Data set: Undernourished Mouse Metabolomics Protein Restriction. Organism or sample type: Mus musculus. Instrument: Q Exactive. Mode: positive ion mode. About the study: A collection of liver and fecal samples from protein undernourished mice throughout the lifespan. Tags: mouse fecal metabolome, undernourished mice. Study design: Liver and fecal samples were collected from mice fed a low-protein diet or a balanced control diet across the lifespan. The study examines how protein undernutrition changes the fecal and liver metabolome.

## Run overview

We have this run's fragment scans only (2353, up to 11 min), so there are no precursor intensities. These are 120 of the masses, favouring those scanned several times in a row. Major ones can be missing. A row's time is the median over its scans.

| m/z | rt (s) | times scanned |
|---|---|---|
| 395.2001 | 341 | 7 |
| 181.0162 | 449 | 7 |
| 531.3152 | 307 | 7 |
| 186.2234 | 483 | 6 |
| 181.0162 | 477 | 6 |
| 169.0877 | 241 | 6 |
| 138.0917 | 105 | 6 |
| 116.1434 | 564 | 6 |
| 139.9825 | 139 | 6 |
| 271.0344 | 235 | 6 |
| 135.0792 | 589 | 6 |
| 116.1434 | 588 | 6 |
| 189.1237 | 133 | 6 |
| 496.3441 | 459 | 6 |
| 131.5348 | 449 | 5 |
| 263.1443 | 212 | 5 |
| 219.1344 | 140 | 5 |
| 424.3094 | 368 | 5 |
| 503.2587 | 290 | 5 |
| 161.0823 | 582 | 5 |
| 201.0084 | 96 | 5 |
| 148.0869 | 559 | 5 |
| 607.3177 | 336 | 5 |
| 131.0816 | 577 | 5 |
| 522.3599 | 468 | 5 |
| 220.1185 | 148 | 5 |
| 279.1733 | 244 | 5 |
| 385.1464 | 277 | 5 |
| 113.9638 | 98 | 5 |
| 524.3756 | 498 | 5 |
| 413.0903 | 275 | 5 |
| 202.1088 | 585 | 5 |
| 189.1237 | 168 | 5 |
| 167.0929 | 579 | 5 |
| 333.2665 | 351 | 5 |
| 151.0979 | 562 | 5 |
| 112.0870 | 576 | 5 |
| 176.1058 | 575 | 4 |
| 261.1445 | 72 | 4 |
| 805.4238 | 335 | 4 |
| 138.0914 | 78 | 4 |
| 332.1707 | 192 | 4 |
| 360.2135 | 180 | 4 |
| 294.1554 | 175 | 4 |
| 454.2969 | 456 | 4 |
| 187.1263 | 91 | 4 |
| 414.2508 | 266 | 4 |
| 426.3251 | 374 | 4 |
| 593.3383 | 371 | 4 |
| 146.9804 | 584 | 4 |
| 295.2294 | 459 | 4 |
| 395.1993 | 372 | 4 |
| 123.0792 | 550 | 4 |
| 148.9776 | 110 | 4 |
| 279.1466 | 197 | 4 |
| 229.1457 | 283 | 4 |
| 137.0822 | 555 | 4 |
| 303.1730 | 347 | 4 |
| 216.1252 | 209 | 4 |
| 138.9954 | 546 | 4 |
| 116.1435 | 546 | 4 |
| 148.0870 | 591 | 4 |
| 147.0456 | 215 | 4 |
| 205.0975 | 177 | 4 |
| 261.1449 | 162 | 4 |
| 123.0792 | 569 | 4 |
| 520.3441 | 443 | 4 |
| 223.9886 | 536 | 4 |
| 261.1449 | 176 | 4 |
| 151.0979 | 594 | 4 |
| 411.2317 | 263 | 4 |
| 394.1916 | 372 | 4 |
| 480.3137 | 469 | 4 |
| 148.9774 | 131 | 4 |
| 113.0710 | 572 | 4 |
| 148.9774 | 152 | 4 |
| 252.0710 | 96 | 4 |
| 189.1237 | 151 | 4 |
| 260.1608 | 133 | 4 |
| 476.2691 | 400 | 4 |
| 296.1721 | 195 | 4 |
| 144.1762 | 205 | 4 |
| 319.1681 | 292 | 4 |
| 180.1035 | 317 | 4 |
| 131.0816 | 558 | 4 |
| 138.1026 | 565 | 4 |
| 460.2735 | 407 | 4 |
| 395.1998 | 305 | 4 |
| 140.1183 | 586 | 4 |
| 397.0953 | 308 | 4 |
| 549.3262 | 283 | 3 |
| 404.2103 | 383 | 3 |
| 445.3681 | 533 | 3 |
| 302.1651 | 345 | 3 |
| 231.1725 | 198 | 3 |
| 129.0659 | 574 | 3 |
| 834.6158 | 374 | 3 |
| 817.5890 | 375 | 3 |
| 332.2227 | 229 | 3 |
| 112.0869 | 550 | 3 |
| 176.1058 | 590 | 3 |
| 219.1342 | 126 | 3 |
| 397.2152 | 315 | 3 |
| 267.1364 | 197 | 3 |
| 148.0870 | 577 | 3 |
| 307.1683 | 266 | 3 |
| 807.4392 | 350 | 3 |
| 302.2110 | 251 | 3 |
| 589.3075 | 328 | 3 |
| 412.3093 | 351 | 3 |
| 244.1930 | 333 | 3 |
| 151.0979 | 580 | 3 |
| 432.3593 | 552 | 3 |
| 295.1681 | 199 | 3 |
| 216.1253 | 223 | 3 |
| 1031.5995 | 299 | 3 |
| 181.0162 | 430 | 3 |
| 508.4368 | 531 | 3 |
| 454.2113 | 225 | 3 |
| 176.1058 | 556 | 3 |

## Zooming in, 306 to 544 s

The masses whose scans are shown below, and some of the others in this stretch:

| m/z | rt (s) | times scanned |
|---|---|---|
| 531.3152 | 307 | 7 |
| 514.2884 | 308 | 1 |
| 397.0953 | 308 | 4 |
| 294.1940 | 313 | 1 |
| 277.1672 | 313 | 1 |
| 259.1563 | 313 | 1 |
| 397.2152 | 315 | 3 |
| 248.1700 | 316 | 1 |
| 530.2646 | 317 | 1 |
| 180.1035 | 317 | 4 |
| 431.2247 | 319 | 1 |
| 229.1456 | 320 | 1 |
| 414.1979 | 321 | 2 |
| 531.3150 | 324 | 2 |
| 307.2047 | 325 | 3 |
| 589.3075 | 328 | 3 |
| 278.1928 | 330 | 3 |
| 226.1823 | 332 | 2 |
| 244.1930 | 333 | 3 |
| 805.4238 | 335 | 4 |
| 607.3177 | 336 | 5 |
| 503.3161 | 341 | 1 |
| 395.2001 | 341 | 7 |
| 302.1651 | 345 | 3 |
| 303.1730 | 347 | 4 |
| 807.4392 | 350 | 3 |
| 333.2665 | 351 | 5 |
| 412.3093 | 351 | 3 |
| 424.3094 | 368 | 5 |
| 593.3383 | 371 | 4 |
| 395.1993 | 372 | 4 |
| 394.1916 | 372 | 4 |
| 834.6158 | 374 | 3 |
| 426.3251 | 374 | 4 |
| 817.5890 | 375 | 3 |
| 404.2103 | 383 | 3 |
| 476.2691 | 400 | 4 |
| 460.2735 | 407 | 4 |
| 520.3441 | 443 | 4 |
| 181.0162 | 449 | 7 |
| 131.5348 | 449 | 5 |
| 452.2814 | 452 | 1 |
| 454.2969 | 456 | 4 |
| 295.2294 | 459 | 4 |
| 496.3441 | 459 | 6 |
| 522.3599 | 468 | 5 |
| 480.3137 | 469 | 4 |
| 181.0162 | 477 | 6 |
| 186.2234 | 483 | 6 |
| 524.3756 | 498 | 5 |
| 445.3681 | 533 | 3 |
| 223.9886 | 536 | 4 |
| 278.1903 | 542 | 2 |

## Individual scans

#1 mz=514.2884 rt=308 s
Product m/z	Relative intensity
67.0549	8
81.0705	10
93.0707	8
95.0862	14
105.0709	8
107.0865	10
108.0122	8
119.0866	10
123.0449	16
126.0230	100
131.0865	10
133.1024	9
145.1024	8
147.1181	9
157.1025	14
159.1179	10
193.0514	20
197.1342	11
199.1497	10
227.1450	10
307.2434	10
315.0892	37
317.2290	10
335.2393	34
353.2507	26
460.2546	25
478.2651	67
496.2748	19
Ion formula C26H44NO7S+; adduct and structure open. (p = 1.00).
Peak assignments: 496.2748 C26H42NO6S+ (loss of H2O); 478.2651 C26H40NO5S+ (loss of 2 H2O); 460.2546 C26H38NO4S+ (loss of 3 H2O); 353.2507 C24H33O2+; 335.2393 C24H31O+; 317.2290 C24H29+; 307.2434 C23H31+; 227.1450 C16H19O+; 199.1497 C15H19+; 197.1342 C15H17+; 193.0514 C10H9O4+; 159.1179 C12H15+; 157.1025 C12H13+; 147.1181 C11H15+; 145.1024 C11H13+; 133.1024 C10H13+; 131.0865 C10H11+; 126.0230 C2H8NO3S+; 123.0449 C7H7O2+; 119.0866 C9H11+; 108.0122 C2H6NO2S+; 107.0865 C8H11+; 105.0709 C8H9+; 95.0862 C7H11+; 93.0707 C7H9+; 81.0705 C6H9+; 67.0549 C5H7+

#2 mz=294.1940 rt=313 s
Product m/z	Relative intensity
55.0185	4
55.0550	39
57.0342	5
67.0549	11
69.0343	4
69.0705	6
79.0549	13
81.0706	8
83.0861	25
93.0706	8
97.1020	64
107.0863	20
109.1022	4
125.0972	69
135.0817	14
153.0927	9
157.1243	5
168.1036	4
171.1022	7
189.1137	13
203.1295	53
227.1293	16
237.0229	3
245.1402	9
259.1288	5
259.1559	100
C13H28NO6+; most likely C13H24O6 as [M+NH4]+. No structure assigned. (p = 1.00).
Peak assignments: 259.1559 C13H23O5+ (loss of H2O + NH3); 245.1402 C12H21O5+; 227.1293 C12H19O4+; 203.1295 C10H19O4+ (loss of C3H9NO2); 189.1137 C9H17O4+; 157.1243 C9H17O2+; 153.0927 C9H13O2+; 135.0817 C9H11O+; 125.0972 C8H13O+; 107.0863 C8H11+; 97.1020 C7H13+; 93.0706 C7H9+; 83.0861 C6H11+; 81.0706 C6H9+; 79.0549 C6H7+; 69.0705 C5H9+; 69.0343 C4H5O+; 67.0549 C5H7+; 57.0342 C3H5O+; 55.0550 C4H7+
Candidates for C13H24O6 [M+NH4]+, with the chance of each: 9-O-(2,3-dihydroxypropyl) 1-O-methyl nonanedioate, COC(=O)CCCCCCCC(=O)OCC(O)CO (in silico), p=9%; COC(=O)CCCCCCCC(=O)OC(CO)CO (in silico), p=3%; none of these, p=88%

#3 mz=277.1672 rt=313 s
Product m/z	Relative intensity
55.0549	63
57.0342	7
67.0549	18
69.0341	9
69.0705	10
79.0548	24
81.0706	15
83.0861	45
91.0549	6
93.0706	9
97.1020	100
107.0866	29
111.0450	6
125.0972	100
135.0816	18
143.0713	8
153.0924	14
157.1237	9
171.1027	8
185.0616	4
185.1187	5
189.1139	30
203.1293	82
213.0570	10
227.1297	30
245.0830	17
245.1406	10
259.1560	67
Appears at about the same time as scan 2, and together they fit one molecule, C13H24O6, as [M+NH4]+ there and [M+H]+ here. The ion is then C13H25O6+.
Peak assignments: 259.1560 C13H23O5+ (loss of H2O); 245.1406 C12H21O5+ (loss of CH4O); 227.1297 C12H19O4+; 203.1293 C10H19O4+ (loss of C3H6O2); 189.1139 C9H17O4+ (loss of C4H8O2); 185.1187 C10H17O3+ (loss of C3H8O3); 171.1027 C9H15O3+; 157.1237 C9H17O2+; 143.0713 C7H11O3+; 135.0816 C9H11O+; 125.0972 C8H13O+; 111.0450 C6H7O2+; 107.0866 C8H11+; 97.1020 C7H13+; 93.0706 C7H9+; 91.0549 C7H7+; 83.0861 C6H11+; 81.0706 C6H9+; 79.0548 C6H7+; 69.0705 C5H9+; 69.0341 C4H5O+; 67.0549 C5H7+; 57.0342 C3H5O+; 55.0549 C4H7+
Candidates for C13H24O6 [M+H]+, with the chance of each: 9-O-(2,3-dihydroxypropyl) 1-O-methyl nonanedioate, COC(=O)CCCCCCCC(=O)OCC(O)CO (in silico), p=14%; none of these, p=86%

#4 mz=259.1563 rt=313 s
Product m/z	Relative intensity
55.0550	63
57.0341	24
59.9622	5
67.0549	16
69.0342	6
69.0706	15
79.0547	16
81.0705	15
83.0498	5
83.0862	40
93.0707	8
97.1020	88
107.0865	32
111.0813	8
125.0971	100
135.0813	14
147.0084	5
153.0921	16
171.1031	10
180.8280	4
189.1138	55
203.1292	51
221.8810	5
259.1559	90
Comes out with scan 2, and the two masses fit one molecule, C13H24O6, as [M+NH4]+ there and [M+H-H2O]+ here. That would make the ion C13H23O5+.
Peak assignments: 259.1559 precursor; 203.1292 C10H19O4+ (loss of C3H4O); 189.1138 C9H17O4+ (loss of C4H6O); 171.1031 C9H15O3+ (loss of C4H8O2); 153.0921 C9H13O2+; 135.0813 C9H11O+; 125.0971 C8H13O+; 111.0813 C7H11O+; 107.0865 C8H11+; 97.1020 C7H13+; 93.0707 C7H9+; 83.0862 C6H11+; 83.0498 C5H7O+; 81.0705 C6H9+; 79.0547 C6H7+; 69.0706 C5H9+; 69.0342 C4H5O+; 67.0549 C5H7+; 57.0341 C3H5O+; 55.0550 C4H7+

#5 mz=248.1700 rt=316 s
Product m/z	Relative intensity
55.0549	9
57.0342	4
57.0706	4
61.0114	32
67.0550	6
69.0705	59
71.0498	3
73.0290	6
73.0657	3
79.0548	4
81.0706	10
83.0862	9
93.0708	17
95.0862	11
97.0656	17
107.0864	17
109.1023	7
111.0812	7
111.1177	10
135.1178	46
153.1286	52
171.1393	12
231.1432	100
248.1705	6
Ion formula C12H26NO2S+; adduct and structure open. (p = 0.98).
Peak assignments: 248.1705 precursor; 231.1432 C12H23O2S+ (loss of NH3); 171.1393 C10H19O2+ (loss of C2H7NS); 153.1286 C10H17O+; 135.1178 C10H15+; 111.1177 C8H15+; 111.0812 C7H11O+; 109.1023 C8H13+; 107.0864 C8H11+; 97.0656 C6H9O+; 95.0862 C7H11+; 93.0708 C7H9+; 83.0862 C6H11+; 81.0706 C6H9+; 79.0548 C6H7+; 73.0290 C3H5O2+; 69.0705 C5H9+; 67.0550 C5H7+; 61.0114 C2H5S+; 57.0706 C4H9+; 57.0342 C3H5O+; 55.0549 C4H7+

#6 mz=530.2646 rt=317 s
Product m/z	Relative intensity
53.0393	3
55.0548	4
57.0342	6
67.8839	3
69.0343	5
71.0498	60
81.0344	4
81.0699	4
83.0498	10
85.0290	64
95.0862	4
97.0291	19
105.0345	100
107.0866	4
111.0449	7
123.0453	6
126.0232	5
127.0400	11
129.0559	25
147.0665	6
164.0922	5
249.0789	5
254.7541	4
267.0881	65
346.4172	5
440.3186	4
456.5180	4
C25H40NO11+; most likely C25H36O11 as [M+NH4]+. No structure assigned. (p = 0.98).
Peak assignments: 267.0881 C13H15O6+; 249.0789 C13H13O5+; 164.0922 C6H14NO4+; 147.0665 C6H11O4+; 129.0559 C6H9O3+; 127.0400 C6H7O3+; 123.0453 C7H7O2+; 111.0449 C6H7O2+; 105.0345 C7H5O+; 97.0291 C5H5O2+; 85.0290 C4H5O2+; 83.0498 C5H7O+; 81.0699 C6H9+; 71.0498 C4H7O+; 69.0343 C4H5O+; 57.0342 C3H5O+; 55.0548 C4H7+

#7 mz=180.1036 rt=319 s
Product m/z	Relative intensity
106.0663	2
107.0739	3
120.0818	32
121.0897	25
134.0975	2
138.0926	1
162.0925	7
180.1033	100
Ion formula C10H14NO2+; adduct and structure open. (p = 1.00). Class: Pyridines and derivatives.
Peak assignments: 180.1033 precursor; 162.0925 C10H12NO+ (loss of H2O); 138.0926 C8H12NO+ (loss of C2H2O); 134.0975 C9H12N+ (loss of CH2O2); 121.0897 C8H11N+•; 120.0818 C8H10N+ (loss of C2H4O2); 106.0663 C7H8N+ (loss of C3H6O2)

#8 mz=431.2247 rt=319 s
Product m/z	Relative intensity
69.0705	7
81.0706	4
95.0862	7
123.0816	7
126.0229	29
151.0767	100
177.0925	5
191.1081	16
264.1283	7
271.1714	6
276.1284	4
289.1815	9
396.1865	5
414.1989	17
C20H35N2O6S+; most likely C20H31NO6S as [M+NH4]+. No structure assigned. (p = 0.97).
Peak assignments: 414.1989 C20H32NO6S+ (loss of NH3); 396.1865 C20H30NO5S+ (loss of H2O + NH3); 289.1815 C18H25O3+; 271.1714 C18H23O2+; 264.1283 C11H22NO4S+; 191.1081 C12H15O2+; 177.0925 C11H13O2+; 151.0767 C9H11O2+; 126.0229 C2H8NO3S+; 123.0816 C8H11O+; 95.0862 C7H11+; 69.0705 C5H9+
Candidates for C20H31NO6S [M+NH4]+, with the chance of each: Cc1c(O)cc2c(c1C)OC(C)(CCCC(C)C(=O)NCCS(=O)(=O)O)CC2 (in silico), p=13%; none of these, p=87%

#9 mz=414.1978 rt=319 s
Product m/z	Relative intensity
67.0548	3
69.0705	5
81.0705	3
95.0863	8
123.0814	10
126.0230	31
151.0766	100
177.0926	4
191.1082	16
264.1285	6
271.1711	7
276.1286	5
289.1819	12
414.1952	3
Appears at about the same time as scan 8, and the two masses fit one molecule, C20H31NO6S, as [M+NH4]+ there and [M+H]+ here. So this ion is probably C20H32NO6S+.
Peak assignments: 414.1952 precursor; 289.1819 C18H25O3+; 276.1286 C12H22NO4S+; 271.1711 C18H23O2+; 264.1285 C11H22NO4S+; 191.1082 C12H15O2+; 151.0766 C9H11O2+; 126.0230 C2H8NO3S+; 123.0814 C8H11O+; 95.0863 C7H11+; 69.0705 C5H9+
Candidates for C20H31NO6S [M+H]+, with the chance of each: Cc1c(O)cc2c(c1C)OC(C)(CCCC(C)C(=O)NCCS(=O)(=O)O)CC2 (in silico), p=21%; none of these, p=79%

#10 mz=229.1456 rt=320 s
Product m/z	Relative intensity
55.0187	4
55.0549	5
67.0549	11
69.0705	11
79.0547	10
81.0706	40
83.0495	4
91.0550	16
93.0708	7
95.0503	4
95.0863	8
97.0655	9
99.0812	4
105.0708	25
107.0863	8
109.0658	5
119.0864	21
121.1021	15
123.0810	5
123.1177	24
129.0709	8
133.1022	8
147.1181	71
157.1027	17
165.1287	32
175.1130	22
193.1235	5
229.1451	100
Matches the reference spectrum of FA 12:2;O2: C12H20O4, ion [M+H]+.
Peak assignments: 229.1451 precursor; 193.1235 C12H17O2+ (loss of 2 H2O); 175.1130 C12H15O+ (loss of 3 H2O); 165.1287 C11H17O+ (loss of CH2O2 + H2O); 157.1027 C12H13+; 147.1181 C11H15+; 133.1022 C10H13+; 129.0709 C10H9+; 123.1177 C9H15+; 123.0810 C8H11O+; 121.1021 C9H13+; 119.0864 C9H11+; 109.0658 C7H9O+; 107.0863 C8H11+; 105.0708 C8H9+; 99.0812 C6H11O+; 97.0655 C6H9O+; 95.0863 C7H11+; 95.0503 C6H7O+; 93.0708 C7H9+; 91.0550 C7H7+; 83.0495 C5H7O+; 81.0706 C6H9+; 79.0547 C6H7+; 69.0705 C5H9+; 67.0549 C5H7+; 55.0549 C4H7+; 55.0187 C3H3O+

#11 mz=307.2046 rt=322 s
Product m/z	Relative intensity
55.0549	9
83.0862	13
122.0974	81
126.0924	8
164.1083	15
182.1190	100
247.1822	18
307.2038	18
Tentative composition C17H27N2O3+. (p = 0.51).
Peak assignments: 307.2038 precursor; 247.1822 C15H23N2O+ (loss of C2H4O2); 182.1190 C10H16NO2+; 164.1083 C10H14NO+; 126.0924 C7H12NO+; 122.0974 C8H12N+; 83.0862 C6H11+; 55.0549 C4H7+

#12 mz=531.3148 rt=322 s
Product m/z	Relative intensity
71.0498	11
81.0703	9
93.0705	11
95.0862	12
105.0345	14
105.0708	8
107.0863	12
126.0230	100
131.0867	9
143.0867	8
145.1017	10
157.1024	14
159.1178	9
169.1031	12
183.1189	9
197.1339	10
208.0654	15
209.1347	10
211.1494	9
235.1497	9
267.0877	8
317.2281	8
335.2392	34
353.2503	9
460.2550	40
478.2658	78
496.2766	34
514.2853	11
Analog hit: a known compound | CC(CCC(=O)O)C1CCC2C3C(O)CC4CC(NCCS(=O)(=O)O)CCC4(C)C3CC(O)C12C | [M+NH4]+ | delta -2.0157 | -H2. (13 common, 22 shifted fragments) Formula C26H43NO7S, [M+NH4]+. Suggests two fewer hydrogens (one more ring or double bond). The link is tentative.
Peak assignments: 514.2853 C26H44NO7S+ (loss of NH3); 496.2766 C26H42NO6S+ (loss of H2O + NH3); 478.2658 C26H40NO5S+ (loss of 2 H2O + NH3); 460.2550 C26H38NO4S+; 211.1494 C16H19+; 209.1347 C16H17+; 197.1339 C15H17+; 183.1189 C14H15+; 169.1031 C13H13+; 159.1178 C12H15+; 157.1024 C12H13+; 145.1017 C11H13+; 143.0867 C11H11+; 131.0867 C10H11+; 126.0230 C2H8NO3S+; 107.0863 C8H11+; 105.0708 C8H9+; 95.0862 C7H11+; 93.0705 C7H9+; 81.0703 C6H9+

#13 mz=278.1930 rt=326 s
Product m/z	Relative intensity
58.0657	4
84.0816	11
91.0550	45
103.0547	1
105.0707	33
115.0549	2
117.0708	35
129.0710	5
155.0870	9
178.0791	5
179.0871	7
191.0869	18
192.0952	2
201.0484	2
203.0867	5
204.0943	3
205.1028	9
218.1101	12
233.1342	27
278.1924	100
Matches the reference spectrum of Amitriptyline. Formula C20H23N, ion [M+H]+, structure CN(C)CCC=C1c2ccccc2CCc2ccccc21.
Peak assignments: 278.1924 precursor; 233.1342 C18H17+ (loss of C2H7N); 218.1101 C17H14+•; 205.1028 C16H13+ from *C=C1c2ccccc2CCc2ccccc21; 191.0869 C15H11+ (loss of C5H13N); 179.0871 C14H11+ (loss of C6H13N); 178.0791 C14H10+•; 155.0870 C12H11+; 129.0710 C10H9+; 117.0708 C9H9+; 115.0549 C9H7+; 105.0707 C8H9+; 103.0547 C8H7+; 91.0550 C7H7+ benzyl/tropylium; 84.0816 C5H10N+; 58.0657 C3H8N+ dimethyliminium

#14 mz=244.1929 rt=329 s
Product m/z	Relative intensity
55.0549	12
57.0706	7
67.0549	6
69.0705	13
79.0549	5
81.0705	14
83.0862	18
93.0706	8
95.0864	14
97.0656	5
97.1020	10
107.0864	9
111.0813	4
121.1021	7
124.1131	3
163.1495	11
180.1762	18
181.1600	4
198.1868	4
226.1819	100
Ion formula C13H26NO3+; adduct and structure open. (p = 1.00).
Peak assignments: 226.1819 C13H24NO2+ (loss of H2O); 198.1868 C12H24NO+ (loss of CH2O2); 181.1600 C12H21O+ (loss of CH5NO2); 180.1762 C12H22N+ (loss of CH2O2 + H2O); 163.1495 C12H19+; 121.1021 C9H13+; 111.0813 C7H11O+; 107.0864 C8H11+; 97.1020 C7H13+; 97.0656 C6H9O+; 95.0864 C7H11+; 93.0706 C7H9+; 83.0862 C6H11+; 81.0705 C6H9+; 79.0549 C6H7+; 69.0705 C5H9+; 67.0549 C5H7+; 57.0706 C4H9+; 55.0549 C4H7+

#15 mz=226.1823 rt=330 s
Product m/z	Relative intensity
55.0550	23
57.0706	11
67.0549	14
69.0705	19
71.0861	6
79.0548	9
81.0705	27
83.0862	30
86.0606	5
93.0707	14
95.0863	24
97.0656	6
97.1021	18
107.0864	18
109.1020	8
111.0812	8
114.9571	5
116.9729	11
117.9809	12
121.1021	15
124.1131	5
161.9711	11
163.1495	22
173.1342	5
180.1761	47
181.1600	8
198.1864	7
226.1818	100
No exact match. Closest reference: FA 13:1;O2 ([M+H-H2O]+ 227.1642), shifted by -0.9840 (+HN -O). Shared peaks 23, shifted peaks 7. That gives C13H24NO2+. Suggests O replaced by NH (such as acid to amide). Treat the relationship as a lead only.
Peak assignments: 226.1818 precursor; 181.1600 C12H21O+ (loss of CH3NO); 180.1761 C12H22N+ (loss of CH2O2); 163.1495 C12H19+ (loss of CH5NO2); 124.1131 C8H14N+; 121.1021 C9H13+; 111.0812 C7H11O+; 109.1020 C8H13+; 107.0864 C8H11+; 97.1021 C7H13+; 97.0656 C6H9O+; 95.0863 C7H11+; 93.0707 C7H9+; 83.0862 C6H11+; 81.0705 C6H9+; 79.0548 C6H7+; 71.0861 C5H11+; 69.0705 C5H9+; 67.0549 C5H7+; 57.0706 C4H9+; 55.0550 C4H7+

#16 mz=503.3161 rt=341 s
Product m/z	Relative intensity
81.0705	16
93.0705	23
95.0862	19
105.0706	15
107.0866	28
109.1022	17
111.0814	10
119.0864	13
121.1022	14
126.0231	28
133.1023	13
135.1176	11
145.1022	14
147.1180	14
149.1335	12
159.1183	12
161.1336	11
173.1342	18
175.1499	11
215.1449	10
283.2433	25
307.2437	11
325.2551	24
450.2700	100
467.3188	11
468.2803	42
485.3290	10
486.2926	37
Tentatively CC(CC(=O)NCCS(=O)(=O)O)C1CCC2C3C(O)CC4CC(O)CCC4(C)C3CCC12C (C25H43NO6S, [M+NH4]+). (p = 0.59). Class: Steroids and steroid derivatives.
Peak assignments: 486.2926 C25H44NO6S+ (loss of NH3); 468.2803 C25H42NO5S+ (loss of H2O + NH3); 450.2700 C25H40NO4S+ (loss of 2 H2O + NH3); 325.2551 C23H33O+; 215.1449 C15H19O+; 175.1499 C13H19+; 173.1342 C13H17+; 161.1336 C12H17+; 159.1183 C12H15+; 149.1335 C11H17+; 147.1180 C11H15+; 145.1022 C11H13+; 135.1176 C10H15+; 133.1023 C10H13+; 126.0231 C2H8NO3S+; 121.1022 C9H13+; 119.0864 C9H11+; 111.0814 C7H11O+; 109.1022 C8H13+; 107.0866 C8H11+; 105.0706 C8H9+; 95.0862 C7H11+; 93.0705 C7H9+; 81.0705 C6H9+
Candidates for C25H43NO6S [M+NH4]+, with the chance of each: CC(CC(=O)NCCS(=O)(=O)O)C1CCC2C3C(O)CC4CC(O)CCC4(C)C3CCC12C, p=59%; CC(CC(=O)NCCS(=O)(=O)O)C1CCC2C1C(C)CC1C2C(O)CC2CC(O)CCC21C, p=8%; none of these, p=33%

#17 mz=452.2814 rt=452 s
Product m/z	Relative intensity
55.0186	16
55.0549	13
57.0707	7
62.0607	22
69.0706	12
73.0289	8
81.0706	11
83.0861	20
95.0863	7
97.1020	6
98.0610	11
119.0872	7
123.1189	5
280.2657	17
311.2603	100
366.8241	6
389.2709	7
LPE 16:1, C21H42NO7P, [M+H]+; lysophosphatidylethanolamine by its class-specific fragments. Double-bond position and branching are not determined.
Peak assignments: 311.2603 C19H35O3+; 280.2657 C18H34NO+; 119.0872 C9H11+; 98.0610 C5H8NO+; 97.1020 C7H13+; 95.0863 C7H11+; 83.0861 C6H11+; 81.0706 C6H9+; 73.0289 C3H5O2+; 69.0706 C5H9+; 62.0607 C2H8NO+; 57.0707 C4H9+; 55.0549 C4H7+; 55.0186 C3H3O+

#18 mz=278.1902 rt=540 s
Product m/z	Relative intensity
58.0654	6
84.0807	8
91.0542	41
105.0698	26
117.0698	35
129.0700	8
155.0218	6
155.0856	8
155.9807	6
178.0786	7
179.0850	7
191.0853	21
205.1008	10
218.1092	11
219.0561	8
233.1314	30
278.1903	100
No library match. No confident formula. Mass differences fit C2H7N to 233.1314. By mass alone: 129.0700 C10H9+, 105.0698 C8H9+, 91.0542 C7H7+, 84.0807 C5H10N+, 58.0654 C3H8N+. Possible markers: 91.0542 (benzyl or tropylium), 84.0807 (lysine or pipecolate immonium).

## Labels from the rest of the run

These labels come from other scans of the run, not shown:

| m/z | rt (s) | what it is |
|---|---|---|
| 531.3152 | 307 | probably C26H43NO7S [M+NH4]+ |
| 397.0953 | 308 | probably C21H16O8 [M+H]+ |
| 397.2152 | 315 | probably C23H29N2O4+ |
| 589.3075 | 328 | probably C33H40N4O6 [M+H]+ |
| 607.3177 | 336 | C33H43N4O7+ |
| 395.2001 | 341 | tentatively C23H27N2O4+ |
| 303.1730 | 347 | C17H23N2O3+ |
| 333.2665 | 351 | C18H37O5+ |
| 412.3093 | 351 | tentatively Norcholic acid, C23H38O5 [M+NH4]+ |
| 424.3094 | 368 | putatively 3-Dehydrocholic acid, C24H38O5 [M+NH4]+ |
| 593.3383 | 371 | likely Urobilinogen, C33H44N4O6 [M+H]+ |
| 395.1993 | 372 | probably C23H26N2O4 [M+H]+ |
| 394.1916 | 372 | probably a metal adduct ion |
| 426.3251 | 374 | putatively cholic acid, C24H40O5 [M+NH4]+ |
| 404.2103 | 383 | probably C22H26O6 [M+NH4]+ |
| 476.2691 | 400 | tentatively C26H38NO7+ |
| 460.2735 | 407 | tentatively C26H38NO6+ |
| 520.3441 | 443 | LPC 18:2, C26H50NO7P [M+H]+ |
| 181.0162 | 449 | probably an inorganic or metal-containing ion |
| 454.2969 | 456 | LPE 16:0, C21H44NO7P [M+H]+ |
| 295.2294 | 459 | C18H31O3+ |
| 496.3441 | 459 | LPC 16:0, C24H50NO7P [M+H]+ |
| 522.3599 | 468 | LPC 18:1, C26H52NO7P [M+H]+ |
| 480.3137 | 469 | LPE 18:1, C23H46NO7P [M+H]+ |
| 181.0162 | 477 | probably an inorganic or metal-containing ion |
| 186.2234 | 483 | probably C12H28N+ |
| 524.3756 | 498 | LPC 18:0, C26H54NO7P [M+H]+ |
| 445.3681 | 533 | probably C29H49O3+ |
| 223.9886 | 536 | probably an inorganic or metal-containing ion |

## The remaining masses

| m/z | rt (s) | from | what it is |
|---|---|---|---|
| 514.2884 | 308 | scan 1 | C26H44NO7S+ |
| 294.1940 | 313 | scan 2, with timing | probably [M+NH4]+ of the molecule that gives 277.1672 (C13H24O6) |
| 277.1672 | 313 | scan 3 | probably C13H24O6 [M+H]+ |
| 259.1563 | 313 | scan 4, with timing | probably [M+H-H2O]+ of the molecule that gives 277.1672 (C13H24O6) |
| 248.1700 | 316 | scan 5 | C12H26NO2S+ |
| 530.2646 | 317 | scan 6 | probably C25H36O11 [M+NH4]+ |
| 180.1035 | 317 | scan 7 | C10H14NO2+ |
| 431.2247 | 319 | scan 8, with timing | probably [M+NH4]+ of the molecule that gives 414.1979 (C20H31NO6S) |
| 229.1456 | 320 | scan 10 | putatively FA 12:2;O2, C12H20O4 [M+H]+ |
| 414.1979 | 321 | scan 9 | probably C20H31NO6S [M+H]+ |
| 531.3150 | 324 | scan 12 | probably C26H43NO7S [M+NH4]+ |
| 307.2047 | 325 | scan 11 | tentatively C17H27N2O3+ |
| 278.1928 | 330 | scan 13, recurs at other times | putatively Amitriptyline, C20H23N [M+H]+ (perhaps background, or a peak's tail) |
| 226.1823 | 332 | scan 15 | C13H24NO2+ |
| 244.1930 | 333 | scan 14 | C13H26NO3+ |
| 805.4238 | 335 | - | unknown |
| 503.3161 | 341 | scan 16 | tentatively CC(CC(=O)NCCS(=O)(=O)O)C1CCC2C3C(O)CC4CC(O)CCC4(C)C3CCC12C, C25H43NO6S [M+NH4]+ |
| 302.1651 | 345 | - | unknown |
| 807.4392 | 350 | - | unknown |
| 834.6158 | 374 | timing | probably [2M+NH4]+ of the molecule that gives 426.3251 (putatively cholic acid) |
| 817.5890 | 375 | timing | probably [2M+H]+ of the molecule that gives 426.3251 (putatively cholic acid) |
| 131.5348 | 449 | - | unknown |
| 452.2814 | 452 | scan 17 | LPE 16:1, C21H42NO7P [M+H]+ |
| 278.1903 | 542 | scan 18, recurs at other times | unknown (perhaps background, or a peak's tail) |

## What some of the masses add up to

- At 313 s, 3 masses probably come from one molecule, C13H24O6: 277.1672 [M+H]+, 294.1940 [M+NH4]+ and 259.1563 [M+H-H2O]+.
- At 321 s, 2 masses probably come from one molecule, C20H31NO6S: 414.1979 [M+H]+ and 431.2247 [M+NH4]+.
- At 374 s, 3 masses probably come from one molecule, putatively cholic acid (C24H40O5): 426.3251 [M+NH4]+, 817.5890 [2M+H]+ and 834.6158 [2M+NH4]+.